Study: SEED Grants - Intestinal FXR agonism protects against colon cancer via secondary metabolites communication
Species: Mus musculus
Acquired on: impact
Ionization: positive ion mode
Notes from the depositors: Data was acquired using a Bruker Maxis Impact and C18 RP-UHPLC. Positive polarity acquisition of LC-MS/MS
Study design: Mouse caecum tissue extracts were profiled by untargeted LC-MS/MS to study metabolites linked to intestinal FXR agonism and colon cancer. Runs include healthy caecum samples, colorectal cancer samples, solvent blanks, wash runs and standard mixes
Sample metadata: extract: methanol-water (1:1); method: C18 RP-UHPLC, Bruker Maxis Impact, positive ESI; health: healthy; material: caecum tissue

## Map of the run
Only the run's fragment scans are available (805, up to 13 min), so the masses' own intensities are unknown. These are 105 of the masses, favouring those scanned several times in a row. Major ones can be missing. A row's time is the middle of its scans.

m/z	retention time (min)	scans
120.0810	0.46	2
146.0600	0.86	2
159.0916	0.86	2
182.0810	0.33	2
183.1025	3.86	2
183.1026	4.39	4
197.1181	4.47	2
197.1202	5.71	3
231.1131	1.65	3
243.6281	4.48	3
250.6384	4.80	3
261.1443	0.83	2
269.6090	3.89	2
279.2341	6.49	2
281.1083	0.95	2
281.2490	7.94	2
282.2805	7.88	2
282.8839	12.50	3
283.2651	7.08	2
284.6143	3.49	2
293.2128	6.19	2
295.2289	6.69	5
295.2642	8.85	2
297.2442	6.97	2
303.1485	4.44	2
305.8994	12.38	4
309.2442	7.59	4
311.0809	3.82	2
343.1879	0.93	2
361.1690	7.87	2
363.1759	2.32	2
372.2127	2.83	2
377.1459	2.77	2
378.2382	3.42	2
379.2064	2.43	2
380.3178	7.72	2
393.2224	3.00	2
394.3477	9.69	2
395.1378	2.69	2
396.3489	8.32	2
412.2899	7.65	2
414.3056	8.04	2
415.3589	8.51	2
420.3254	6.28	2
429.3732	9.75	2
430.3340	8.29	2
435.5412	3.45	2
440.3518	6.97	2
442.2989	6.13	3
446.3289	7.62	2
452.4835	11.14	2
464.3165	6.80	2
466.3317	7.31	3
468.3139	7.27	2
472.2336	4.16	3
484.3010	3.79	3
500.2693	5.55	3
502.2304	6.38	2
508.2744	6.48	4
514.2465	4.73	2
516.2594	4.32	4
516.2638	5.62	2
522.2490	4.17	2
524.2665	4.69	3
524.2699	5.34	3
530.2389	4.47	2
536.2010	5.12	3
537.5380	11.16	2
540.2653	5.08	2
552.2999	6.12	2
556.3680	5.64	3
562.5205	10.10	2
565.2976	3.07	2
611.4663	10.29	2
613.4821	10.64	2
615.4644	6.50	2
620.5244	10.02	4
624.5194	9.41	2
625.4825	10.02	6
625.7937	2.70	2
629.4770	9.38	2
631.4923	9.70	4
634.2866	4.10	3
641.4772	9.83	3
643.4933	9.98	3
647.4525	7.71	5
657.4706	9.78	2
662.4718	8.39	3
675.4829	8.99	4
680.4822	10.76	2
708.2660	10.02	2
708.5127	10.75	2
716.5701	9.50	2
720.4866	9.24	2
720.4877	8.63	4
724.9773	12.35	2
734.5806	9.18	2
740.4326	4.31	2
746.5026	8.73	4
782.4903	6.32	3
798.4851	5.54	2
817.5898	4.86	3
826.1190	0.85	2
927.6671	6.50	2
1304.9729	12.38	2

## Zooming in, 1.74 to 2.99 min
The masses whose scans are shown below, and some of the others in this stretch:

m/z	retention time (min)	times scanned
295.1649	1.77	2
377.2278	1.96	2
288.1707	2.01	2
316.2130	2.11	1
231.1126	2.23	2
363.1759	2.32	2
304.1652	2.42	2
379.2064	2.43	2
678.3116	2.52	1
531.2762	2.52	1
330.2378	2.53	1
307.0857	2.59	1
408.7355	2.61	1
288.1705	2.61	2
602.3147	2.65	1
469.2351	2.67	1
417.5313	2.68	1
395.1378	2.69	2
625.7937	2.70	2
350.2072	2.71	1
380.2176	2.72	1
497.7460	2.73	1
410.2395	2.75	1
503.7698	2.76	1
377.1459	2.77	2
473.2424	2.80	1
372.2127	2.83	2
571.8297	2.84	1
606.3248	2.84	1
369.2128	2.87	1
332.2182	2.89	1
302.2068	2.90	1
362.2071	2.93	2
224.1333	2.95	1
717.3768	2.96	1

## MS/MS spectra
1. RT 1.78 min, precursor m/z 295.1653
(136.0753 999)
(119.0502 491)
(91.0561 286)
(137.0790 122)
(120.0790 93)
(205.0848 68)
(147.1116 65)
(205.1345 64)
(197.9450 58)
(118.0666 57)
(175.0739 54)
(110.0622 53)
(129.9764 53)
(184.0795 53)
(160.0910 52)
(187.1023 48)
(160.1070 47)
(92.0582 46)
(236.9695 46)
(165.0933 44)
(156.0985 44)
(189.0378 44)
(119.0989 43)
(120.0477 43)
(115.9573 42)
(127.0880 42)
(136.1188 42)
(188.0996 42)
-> [M+H]+ of C15H22N2O4; probably H-Tyr-Leu-OH, CC(C)CC(NC(=O)C(N)Cc1ccc(O)cc1)C(=O)O or a near isomer. Estimated probability 0.88. Likely class: Carboxylic acids and derivatives.
Peak assignments: 205.1345: C12H17N2O+; 175.0739: C6H11N2O4+; 165.0933: C10H13O2+; 136.0753: C8H10NO+; 127.0880: C6H11N2O+; 119.0502: C8H7O+; 118.0666: C8H8N+; 110.0622: C6H8NO+; 91.0561: C7H7+
Ranked candidates for C15H22N2O4 [M+H]+: H-Tyr-Leu-OH, CC(C)CC(NC(=O)C(N)Cc1ccc(O)cc1)C(=O)O: 37%; H-Tyr-Ile-OH, CCC(C)C(NC(=O)C(N)Cc1ccc(O)cc1)C(=O)O: 9%; none of these: 54%

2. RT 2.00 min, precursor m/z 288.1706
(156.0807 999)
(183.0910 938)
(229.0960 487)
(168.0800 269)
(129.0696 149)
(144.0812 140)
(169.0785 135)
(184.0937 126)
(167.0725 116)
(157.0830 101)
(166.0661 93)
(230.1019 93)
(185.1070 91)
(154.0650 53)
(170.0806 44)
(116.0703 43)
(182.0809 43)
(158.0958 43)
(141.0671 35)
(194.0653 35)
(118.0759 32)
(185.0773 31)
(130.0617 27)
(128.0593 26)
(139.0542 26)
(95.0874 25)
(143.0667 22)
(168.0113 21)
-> Best ion formula, uncertain: C16H22N3O2+. Estimated probability 0.62.
Peak assignments: 185.1070: C12H13N2+; 183.0910: C12H11N2+; 169.0785: C11H9N2+; 168.0800: C12H10N+; 158.0958: C11H12N+; 156.0807: C11H10N+; 154.0650: C11H8N+; 144.0812: C10H10N+; 129.0696: C10H9+; 116.0703: C5H10NO2+

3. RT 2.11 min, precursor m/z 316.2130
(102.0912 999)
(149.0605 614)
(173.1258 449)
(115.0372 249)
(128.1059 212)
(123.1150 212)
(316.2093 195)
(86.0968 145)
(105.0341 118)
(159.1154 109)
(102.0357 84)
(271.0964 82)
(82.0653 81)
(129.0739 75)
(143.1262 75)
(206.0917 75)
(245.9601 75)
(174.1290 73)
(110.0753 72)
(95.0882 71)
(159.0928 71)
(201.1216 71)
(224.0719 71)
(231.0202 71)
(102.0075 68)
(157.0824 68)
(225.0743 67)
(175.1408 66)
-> C16H30NO5+; most likely C16H29NO5 as [M+H]+. No structure assigned. This scan alone may not settle the call. Estimated probability 0.84.
Peak assignments: 149.0605: C9H9O2+; 105.0341: C7H5O+; 102.0912: C5H12NO+; 102.0357: C7H4N+; 86.0968: C5H12N+; 82.0653: C5H8N+
Ranked candidates for C16H29NO5 [M+H]+: COC(=O)CCC(=O)OCCN1C(C)(C)CC(O)CC1(C)C: 9%; CC1(C)CC(OC(=O)CCCC(=O)O)CC(C)(C)N1CCO (in silico): 3%; none of these: 88%

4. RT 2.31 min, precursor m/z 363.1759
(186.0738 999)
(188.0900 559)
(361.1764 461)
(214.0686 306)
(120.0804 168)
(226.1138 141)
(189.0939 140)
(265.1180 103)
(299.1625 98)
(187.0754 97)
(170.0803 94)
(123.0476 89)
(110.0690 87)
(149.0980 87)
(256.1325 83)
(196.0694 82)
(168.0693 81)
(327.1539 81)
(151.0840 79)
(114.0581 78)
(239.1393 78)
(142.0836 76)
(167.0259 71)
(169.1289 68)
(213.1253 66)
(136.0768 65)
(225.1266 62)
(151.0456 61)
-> No confident formula. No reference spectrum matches.

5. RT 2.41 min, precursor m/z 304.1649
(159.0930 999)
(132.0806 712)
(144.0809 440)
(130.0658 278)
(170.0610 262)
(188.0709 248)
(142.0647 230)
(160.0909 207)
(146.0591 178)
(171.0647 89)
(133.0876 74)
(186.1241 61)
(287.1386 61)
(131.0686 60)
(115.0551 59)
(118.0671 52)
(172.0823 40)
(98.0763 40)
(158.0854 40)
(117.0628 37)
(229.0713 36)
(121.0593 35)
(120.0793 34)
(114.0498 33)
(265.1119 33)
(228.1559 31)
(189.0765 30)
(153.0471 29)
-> C16H22N3O3+; most likely C16H21N3O3 as [M+H]+. No structure assigned. Estimated probability 0.97. Likely class: Carboxylic acids and derivatives.
Peak assignments: 287.1386: C16H19N2O3+; 188.0709: C11H10NO2+; 186.1241: C8H16N3O2+; 170.0610: C11H8NO+; 159.0930: C10H11N2+; 144.0809: C10H10N+; 142.0647: C10H8N+; 132.0806: C9H10N+; 130.0658: C9H8N+; 118.0671: C8H8N+; 115.0551: C9H7+
Ranked candidates for C16H21N3O3 [M+H]+: tryptophylvaline, CC(C)C(NC(=O)C(N)Cc1c[nH]c2ccccc12)C(=O)O: 63%; none of these: 37%

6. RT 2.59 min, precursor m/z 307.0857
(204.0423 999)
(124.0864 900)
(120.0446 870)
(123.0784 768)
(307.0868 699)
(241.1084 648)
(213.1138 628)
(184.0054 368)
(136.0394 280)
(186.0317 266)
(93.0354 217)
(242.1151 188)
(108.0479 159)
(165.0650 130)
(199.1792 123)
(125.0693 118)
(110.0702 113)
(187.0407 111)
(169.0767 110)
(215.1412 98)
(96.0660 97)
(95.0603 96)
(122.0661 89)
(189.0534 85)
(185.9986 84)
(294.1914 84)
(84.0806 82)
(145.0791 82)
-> Tentatively Cc1cc(C)nc(NS(=O)(=O)c2ccc(NC=O)cc2)n1 (C13H14N4O3S, [M+H]+). Estimated probability 0.69.
Peak assignments: 307.0868: C13H15N4O3S+ (precursor); 241.1084: C13H13N4O+; 213.1138: C12H13N4+; 204.0423: C9H6N3O3+; 187.0407: C11H7O3+; 185.9986: C5H4N3O3S+; 136.0394: C7H6NO2+; 124.0864: C6H10N3+; 120.0446: C7H6NO+; 108.0479: C3H10NOS+; 95.0603: C5H7N2+; 93.0354: C6H5O+; 84.0806: C5H10N+
Ranked candidates for C13H14N4O3S [M+H]+: Cc1cc(C)nc(NS(=O)(=O)c2ccc(NC=O)cc2)n1: 69%; none of these: 31%

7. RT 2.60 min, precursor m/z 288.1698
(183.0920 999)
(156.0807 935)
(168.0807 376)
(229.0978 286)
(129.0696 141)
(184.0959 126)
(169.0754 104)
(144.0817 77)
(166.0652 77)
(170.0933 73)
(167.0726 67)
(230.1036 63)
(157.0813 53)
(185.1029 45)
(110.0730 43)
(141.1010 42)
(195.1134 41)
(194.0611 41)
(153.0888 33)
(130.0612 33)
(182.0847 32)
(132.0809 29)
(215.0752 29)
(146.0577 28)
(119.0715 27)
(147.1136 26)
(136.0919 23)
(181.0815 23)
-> Best ion formula, uncertain: C16H22N3O2+. Estimated probability 0.62.
Peak assignments: 229.0978: C13H13N2O2+; 195.1134: C10H15N2O2+; 183.0920: C12H11N2+; 170.0933: C7H12N3O2+; 169.0754: C11H9N2+; 168.0807: C12H10N+; 156.0807: C11H10N+; 144.0817: C10H10N+; 129.0696: C10H9+; 110.0730: C5H8N3+

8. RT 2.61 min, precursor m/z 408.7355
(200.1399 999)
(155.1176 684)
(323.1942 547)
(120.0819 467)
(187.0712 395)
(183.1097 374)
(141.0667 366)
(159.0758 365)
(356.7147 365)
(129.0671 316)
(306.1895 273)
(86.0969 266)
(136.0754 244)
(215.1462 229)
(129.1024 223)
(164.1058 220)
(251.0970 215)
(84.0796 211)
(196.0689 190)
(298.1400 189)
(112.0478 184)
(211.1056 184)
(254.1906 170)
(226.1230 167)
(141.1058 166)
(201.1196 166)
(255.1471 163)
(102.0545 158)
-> Small ions: 120.0819 C8H10N+, 102.0545 C4H8NO2+, 86.0969 C5H12N+, 84.0796 C5H10N+. No confident formula. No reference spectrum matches.

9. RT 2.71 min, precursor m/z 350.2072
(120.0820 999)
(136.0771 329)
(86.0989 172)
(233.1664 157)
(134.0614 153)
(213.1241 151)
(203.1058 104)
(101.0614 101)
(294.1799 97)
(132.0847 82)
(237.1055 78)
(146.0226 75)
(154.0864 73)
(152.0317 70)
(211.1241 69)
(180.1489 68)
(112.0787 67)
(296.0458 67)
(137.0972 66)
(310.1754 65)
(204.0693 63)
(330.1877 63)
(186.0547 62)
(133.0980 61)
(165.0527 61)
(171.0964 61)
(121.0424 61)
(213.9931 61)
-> C18H28N3O4+; most likely C18H27N3O4 as [M+H]+. No structure assigned. This scan alone may not settle the call. Estimated probability 0.88.
Peak assignments: 310.1754: C15H24N3O4+; 294.1799: C15H24N3O3+; 237.1055: C15H13N2O+; 233.1664: C14H21N2O+; 213.1241: C10H17N2O3+; 186.0547: C11H8NO2+; 180.1489: C10H18N3+; 154.0864: C8H12NO2+; 137.0972: C9H13O+; 136.0771: C8H10NO+; 134.0614: C8H8NO+; 133.0980: C5H13N2O2+; 120.0820: C8H10N+; 101.0614: C5H9O2+
Ranked candidates for C18H27N3O4 [M+H]+: Phe-Leu-Ala, CC(C)CC(NC(=O)C(N)Cc1ccccc1)C(=O)NC(C)C(=O)O: 11%; Phe-Ala-Ile, CCC(C)C(NC(=O)C(C)NC(=O)C(N)Cc1ccccc1)C(=O)O: 6%; Phe-Ile-Ala, CCC(C)C(NC(=O)C(N)Cc1ccccc1)C(=O)NC(C)C(=O)O: 5%; none of these: 78%

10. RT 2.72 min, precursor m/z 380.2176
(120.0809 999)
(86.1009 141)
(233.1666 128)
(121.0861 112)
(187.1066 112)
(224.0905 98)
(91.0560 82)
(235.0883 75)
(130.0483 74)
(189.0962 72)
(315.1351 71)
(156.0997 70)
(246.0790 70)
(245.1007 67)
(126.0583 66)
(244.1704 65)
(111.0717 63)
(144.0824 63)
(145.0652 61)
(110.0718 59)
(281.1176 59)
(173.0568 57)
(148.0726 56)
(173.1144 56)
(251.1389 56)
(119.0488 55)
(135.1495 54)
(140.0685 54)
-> Best ion formula, uncertain: C19H30N3O5+. This scan alone may not settle the call. Estimated probability 0.73.
Peak assignments: 251.1389: C13H19N2O3+; 244.1704: C16H22NO+; 233.1666: C14H21N2O+; 173.0568: C6H9N2O4+; 148.0726: C4H10N3O3+; 145.0652: C10H9O+; 144.0824: C10H10N+; 120.0809: C8H10N+; 119.0488: C8H7O+; 110.0718: C5H8N3+; 91.0560: C7H7+
Ranked candidates for C19H29N3O5 [M+H]+: Phe-Thr-Ile, CCC(C)C(NC(=O)C(NC(=O)C(N)Cc1ccccc1)C(C)O)C(=O)O: 13%; Phe-Thr-Leu, CC(C)CC(NC(=O)C(NC(=O)C(N)Cc1ccccc1)C(C)O)C(=O)O: 6%; Leu-Phe-Thr, CC(C)CC(N)C(=O)NC(Cc1ccccc1)C(=O)NC(C(=O)O)C(C)O: 6%; Phe-Ile-Thr, CCC(C)C(NC(=O)C(N)Cc1ccccc1)C(=O)NC(C(=O)O)C(C)O: 5%; Leu-Thr-Phe, CC(C)CC(N)C(=O)NC(C(=O)NC(Cc1ccccc1)C(=O)O)C(C)O: 4%; none of these: 66%

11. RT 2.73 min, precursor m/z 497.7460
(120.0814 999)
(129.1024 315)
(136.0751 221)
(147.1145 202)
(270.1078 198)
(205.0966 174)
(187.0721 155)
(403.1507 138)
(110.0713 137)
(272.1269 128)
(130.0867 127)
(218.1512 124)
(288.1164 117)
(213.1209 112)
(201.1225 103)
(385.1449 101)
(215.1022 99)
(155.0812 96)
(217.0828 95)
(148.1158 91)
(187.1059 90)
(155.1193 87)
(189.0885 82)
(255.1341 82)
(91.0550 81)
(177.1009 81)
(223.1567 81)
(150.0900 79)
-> Small ions: 91.0550 C7H7+. No confident formula. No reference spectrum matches.

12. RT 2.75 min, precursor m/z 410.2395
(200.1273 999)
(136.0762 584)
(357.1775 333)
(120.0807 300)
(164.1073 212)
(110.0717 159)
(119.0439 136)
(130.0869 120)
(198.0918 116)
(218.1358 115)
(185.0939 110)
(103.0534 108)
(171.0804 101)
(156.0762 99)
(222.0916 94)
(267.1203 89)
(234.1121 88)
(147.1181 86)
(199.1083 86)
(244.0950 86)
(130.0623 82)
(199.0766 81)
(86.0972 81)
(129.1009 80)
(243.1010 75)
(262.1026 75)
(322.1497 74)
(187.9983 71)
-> Small ions: 147.1181 C11H15+, 86.0972 C5H12N+. No confident formula. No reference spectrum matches.

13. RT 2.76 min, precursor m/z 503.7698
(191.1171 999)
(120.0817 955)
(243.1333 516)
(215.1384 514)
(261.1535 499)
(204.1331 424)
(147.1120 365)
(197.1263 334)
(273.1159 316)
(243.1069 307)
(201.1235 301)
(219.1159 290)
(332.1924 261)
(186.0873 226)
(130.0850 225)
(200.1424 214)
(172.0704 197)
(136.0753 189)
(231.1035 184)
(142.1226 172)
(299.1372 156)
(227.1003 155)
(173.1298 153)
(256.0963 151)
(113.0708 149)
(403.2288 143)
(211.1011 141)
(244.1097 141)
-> Small ions: 147.1120 C6H15N2O2+, 120.0817 C8H10N+. No confident formula. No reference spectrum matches.

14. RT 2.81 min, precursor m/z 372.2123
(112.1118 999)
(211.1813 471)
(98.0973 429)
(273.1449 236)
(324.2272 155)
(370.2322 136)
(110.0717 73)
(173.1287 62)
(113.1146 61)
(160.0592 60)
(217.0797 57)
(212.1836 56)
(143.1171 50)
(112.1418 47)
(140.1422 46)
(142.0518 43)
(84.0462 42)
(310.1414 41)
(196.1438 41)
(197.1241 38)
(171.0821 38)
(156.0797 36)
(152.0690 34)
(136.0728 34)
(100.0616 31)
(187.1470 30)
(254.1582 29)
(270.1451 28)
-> Small ions: 112.1118 C7H14N+, 98.0973 C6H12N+. No confident formula. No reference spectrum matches.

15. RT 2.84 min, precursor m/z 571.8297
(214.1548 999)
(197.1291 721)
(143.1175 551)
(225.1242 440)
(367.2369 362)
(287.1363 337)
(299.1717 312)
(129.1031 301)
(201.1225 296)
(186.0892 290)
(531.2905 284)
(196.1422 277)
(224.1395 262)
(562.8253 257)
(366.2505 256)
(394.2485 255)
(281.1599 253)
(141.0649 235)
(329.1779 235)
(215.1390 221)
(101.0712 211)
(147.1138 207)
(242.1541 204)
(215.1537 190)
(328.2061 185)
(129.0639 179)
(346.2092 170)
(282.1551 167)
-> Small ions: 101.0712 C4H9N2O+. No confident formula. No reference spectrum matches.

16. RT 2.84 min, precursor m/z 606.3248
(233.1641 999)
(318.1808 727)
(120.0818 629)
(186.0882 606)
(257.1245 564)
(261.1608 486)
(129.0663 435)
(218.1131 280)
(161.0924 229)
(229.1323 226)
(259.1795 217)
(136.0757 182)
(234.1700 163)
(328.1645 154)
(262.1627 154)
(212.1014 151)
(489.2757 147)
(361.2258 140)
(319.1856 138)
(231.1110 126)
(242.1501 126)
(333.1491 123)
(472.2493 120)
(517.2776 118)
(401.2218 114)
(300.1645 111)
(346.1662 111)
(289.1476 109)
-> C28H44N7O8+; most likely C28H43N7O8 as [M+H]+. No structure assigned. Estimated probability 0.94.
Peak assignments: 517.2776: C25H37N6O6+; 489.2757: C25H37N4O6+; 261.1608: C15H21N2O2+; 242.1501: C11H20N3O3+; 231.1110: C8H15N4O4+; 186.0882: C7H12N3O3+; 161.0924: C6H13N2O3+; 136.0757: C8H10NO+; 129.0663: C5H9N2O2+; 120.0818: C8H10N+

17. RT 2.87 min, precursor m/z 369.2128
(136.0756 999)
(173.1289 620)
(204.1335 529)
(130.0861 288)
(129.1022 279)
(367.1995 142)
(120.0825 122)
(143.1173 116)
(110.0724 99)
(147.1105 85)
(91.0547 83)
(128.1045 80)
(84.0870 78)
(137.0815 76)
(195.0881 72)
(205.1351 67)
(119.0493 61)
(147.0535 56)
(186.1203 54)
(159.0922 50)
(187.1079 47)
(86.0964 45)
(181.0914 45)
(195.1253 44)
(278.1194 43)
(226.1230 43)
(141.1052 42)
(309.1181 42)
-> Best ion formula, uncertain: C17H29N4O5+. Estimated probability 0.69.
Peak assignments: 226.1230: C15H16NO+; 204.1335: C8H18N3O3+; 195.0881: C8H11N4O2+; 187.1079: C8H15N2O3+; 173.1289: C8H17N2O2+; 159.0922: C10H11N2+; 143.1173: C7H15N2O+; 136.0756: C8H10NO+; 130.0861: C6H12NO2+; 129.1022: C6H13N2O+; 120.0825: C8H10N+; 119.0493: C8H7O+; 110.0724: C5H8N3+; 91.0547: C7H7+; 86.0964: C5H12N+

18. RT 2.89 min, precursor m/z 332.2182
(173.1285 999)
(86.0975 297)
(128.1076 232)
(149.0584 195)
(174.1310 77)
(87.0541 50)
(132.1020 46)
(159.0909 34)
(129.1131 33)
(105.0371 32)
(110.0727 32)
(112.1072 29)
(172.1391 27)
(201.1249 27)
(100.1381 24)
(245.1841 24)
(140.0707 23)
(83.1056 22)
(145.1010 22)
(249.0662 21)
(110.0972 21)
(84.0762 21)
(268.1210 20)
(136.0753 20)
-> C15H30N3O5+; most likely C15H29N3O5 as [M+H]+. No structure assigned. Estimated probability 0.93.
Peak assignments: 173.1285: C8H17N2O2+; 132.1020: C6H14NO2+; 128.1076: C7H14NO+; 87.0541: C3H7N2O+; 86.0975: C5H12N+
Ranked candidates for C15H29N3O5 [M+H]+: Ser-Leu-Leu, CC(C)CC(NC(=O)C(CC(C)C)NC(=O)C(N)CO)C(=O)O: 15%; Ser-Ile-Leu, CCC(C)C(NC(=O)C(N)CO)C(=O)NC(CC(C)C)C(=O)O: 5%; Ser-Leu-Ile, CCC(C)C(NC(=O)C(CC(C)C)NC(=O)C(N)CO)C(=O)O: 4%; Ser-Ile-Ile, CCC(C)C(NC(=O)C(NC(=O)C(N)CO)C(C)CC)C(=O)O: 4%; none of these: 72%

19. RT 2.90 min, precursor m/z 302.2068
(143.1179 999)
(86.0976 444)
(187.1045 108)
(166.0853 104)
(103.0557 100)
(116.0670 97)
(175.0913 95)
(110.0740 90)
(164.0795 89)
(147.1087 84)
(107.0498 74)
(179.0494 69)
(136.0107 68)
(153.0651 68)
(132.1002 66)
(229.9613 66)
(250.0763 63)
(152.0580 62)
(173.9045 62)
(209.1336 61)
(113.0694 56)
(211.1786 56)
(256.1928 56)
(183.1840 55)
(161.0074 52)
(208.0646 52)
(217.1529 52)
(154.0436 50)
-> C14H28N3O4+; most likely C14H27N3O4 as [M+H]+. No structure assigned. This scan alone may not settle the call. Estimated probability 0.73.
Peak assignments: 153.0651: C7H9N2O2+; 143.1179: C7H15N2O+; 107.0498: C7H7O+; 103.0557: C8H7+; 86.0976: C5H12N+
Ranked candidates for C14H27N3O4 [M+H]+: Gly-Ile-Ile, CCC(C)C(NC(=O)C(NC(=O)CN)C(C)CC)C(=O)O: 15%; Val-Ala-Ile, CCC(C)C(NC(=O)C(C)NC(=O)C(N)C(C)C)C(=O)O: 9%; Gly-Leu-Ile, CCC(C)C(NC(=O)C(CC(C)C)NC(=O)CN)C(=O)O: 8%; Gly-Ile-Leu, CCC(C)C(NC(=O)CN)C(=O)NC(CC(C)C)C(=O)O: 5%; Ala-Val-Ile, CCC(C)C(NC(=O)C(NC(=O)C(C)N)C(C)C)C(=O)O: 4%; none of these: 59%

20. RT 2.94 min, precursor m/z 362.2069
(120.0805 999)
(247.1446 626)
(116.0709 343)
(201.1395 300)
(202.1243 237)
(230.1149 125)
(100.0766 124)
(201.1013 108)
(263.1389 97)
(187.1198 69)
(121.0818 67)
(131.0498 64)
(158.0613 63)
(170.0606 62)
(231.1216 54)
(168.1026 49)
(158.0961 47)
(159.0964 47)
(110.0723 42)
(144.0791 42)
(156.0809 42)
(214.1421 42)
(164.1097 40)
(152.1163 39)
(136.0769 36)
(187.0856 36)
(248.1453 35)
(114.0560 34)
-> [M+H]+ of C19H27N3O4; a weak lead is Val-Phe-Pro, CC(C)C(N)C(=O)NC(Cc1ccccc1)C(=O)N1CCCC1C(=O)O or something close to it. Estimated probability 0.52.
Peak assignments: 263.1389: C14H19N2O3+; 247.1446: C14H19N2O2+; 230.1149: C9H16N3O4+; 202.1243: C13H16NO+; 201.1395: C13H17N2+; 170.0606: C11H8NO+; 168.1026: C9H14NO2+; 158.0961: C11H12N+; 158.0613: C10H8NO+; 156.0809: C11H10N+; 131.0498: C9H7O+; 120.0805: C8H10N+; 116.0709: C5H10NO2+; 110.0723: C5H8N3+; 100.0766: C5H10NO+
Ranked candidates for C19H27N3O4 [M+H]+: Val-Phe-Pro, CC(C)C(N)C(=O)NC(Cc1ccccc1)C(=O)N1CCCC1C(=O)O: 7%; Phe-Val-Pro, CC(C)C(NC(=O)C(N)Cc1ccccc1)C(=O)N1CCCC1C(=O)O: 5%; none of these: 88%

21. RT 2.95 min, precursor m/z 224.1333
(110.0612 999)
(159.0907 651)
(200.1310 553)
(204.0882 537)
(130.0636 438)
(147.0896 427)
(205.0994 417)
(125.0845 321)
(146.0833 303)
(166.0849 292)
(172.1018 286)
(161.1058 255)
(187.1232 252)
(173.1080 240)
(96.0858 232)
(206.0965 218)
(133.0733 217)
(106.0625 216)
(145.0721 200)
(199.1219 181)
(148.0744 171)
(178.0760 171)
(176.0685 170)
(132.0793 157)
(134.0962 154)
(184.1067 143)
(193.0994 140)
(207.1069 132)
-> Precursor loses NH3 to 207.1069. No confident formula. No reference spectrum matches.

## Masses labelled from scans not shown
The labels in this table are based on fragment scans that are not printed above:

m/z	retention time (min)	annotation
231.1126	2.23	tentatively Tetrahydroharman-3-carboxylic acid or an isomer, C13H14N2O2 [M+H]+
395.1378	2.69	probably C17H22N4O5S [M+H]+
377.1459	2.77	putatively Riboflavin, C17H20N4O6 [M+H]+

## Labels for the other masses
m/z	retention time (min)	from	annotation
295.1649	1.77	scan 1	likely H-Tyr-Leu-OH or an isomer, C15H22N2O4 [M+H]+
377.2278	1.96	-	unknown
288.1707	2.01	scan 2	tentatively C16H22N3O2+
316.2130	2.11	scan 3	probably C16H29NO5 [M+H]+
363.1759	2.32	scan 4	unknown
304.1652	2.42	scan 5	probably C16H21N3O3 [M+H]+
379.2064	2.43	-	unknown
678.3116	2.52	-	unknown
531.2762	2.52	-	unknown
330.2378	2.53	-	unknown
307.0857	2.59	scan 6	tentatively Cc1cc(C)nc(NS(=O)(=O)c2ccc(NC=O)cc2)n1, C13H14N4O3S [M+H]+
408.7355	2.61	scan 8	unknown
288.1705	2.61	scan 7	tentatively C16H22N3O2+
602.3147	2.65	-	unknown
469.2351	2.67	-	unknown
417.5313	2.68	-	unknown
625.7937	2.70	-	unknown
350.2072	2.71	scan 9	probably C18H27N3O4 [M+H]+
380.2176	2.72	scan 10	tentatively C19H30N3O5+
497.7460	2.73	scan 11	unknown
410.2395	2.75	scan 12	unknown
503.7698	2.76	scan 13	unknown
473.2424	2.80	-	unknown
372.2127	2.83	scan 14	unknown
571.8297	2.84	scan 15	unknown
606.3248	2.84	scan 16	probably C28H43N7O8 [M+H]+
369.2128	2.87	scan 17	tentatively C17H29N4O5+
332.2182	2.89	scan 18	probably C15H29N3O5 [M+H]+
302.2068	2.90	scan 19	probably C14H27N3O4 [M+H]+
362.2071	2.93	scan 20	tentatively Val-Phe-Pro or an isomer, C19H27N3O4 [M+H]+
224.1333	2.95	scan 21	unknown
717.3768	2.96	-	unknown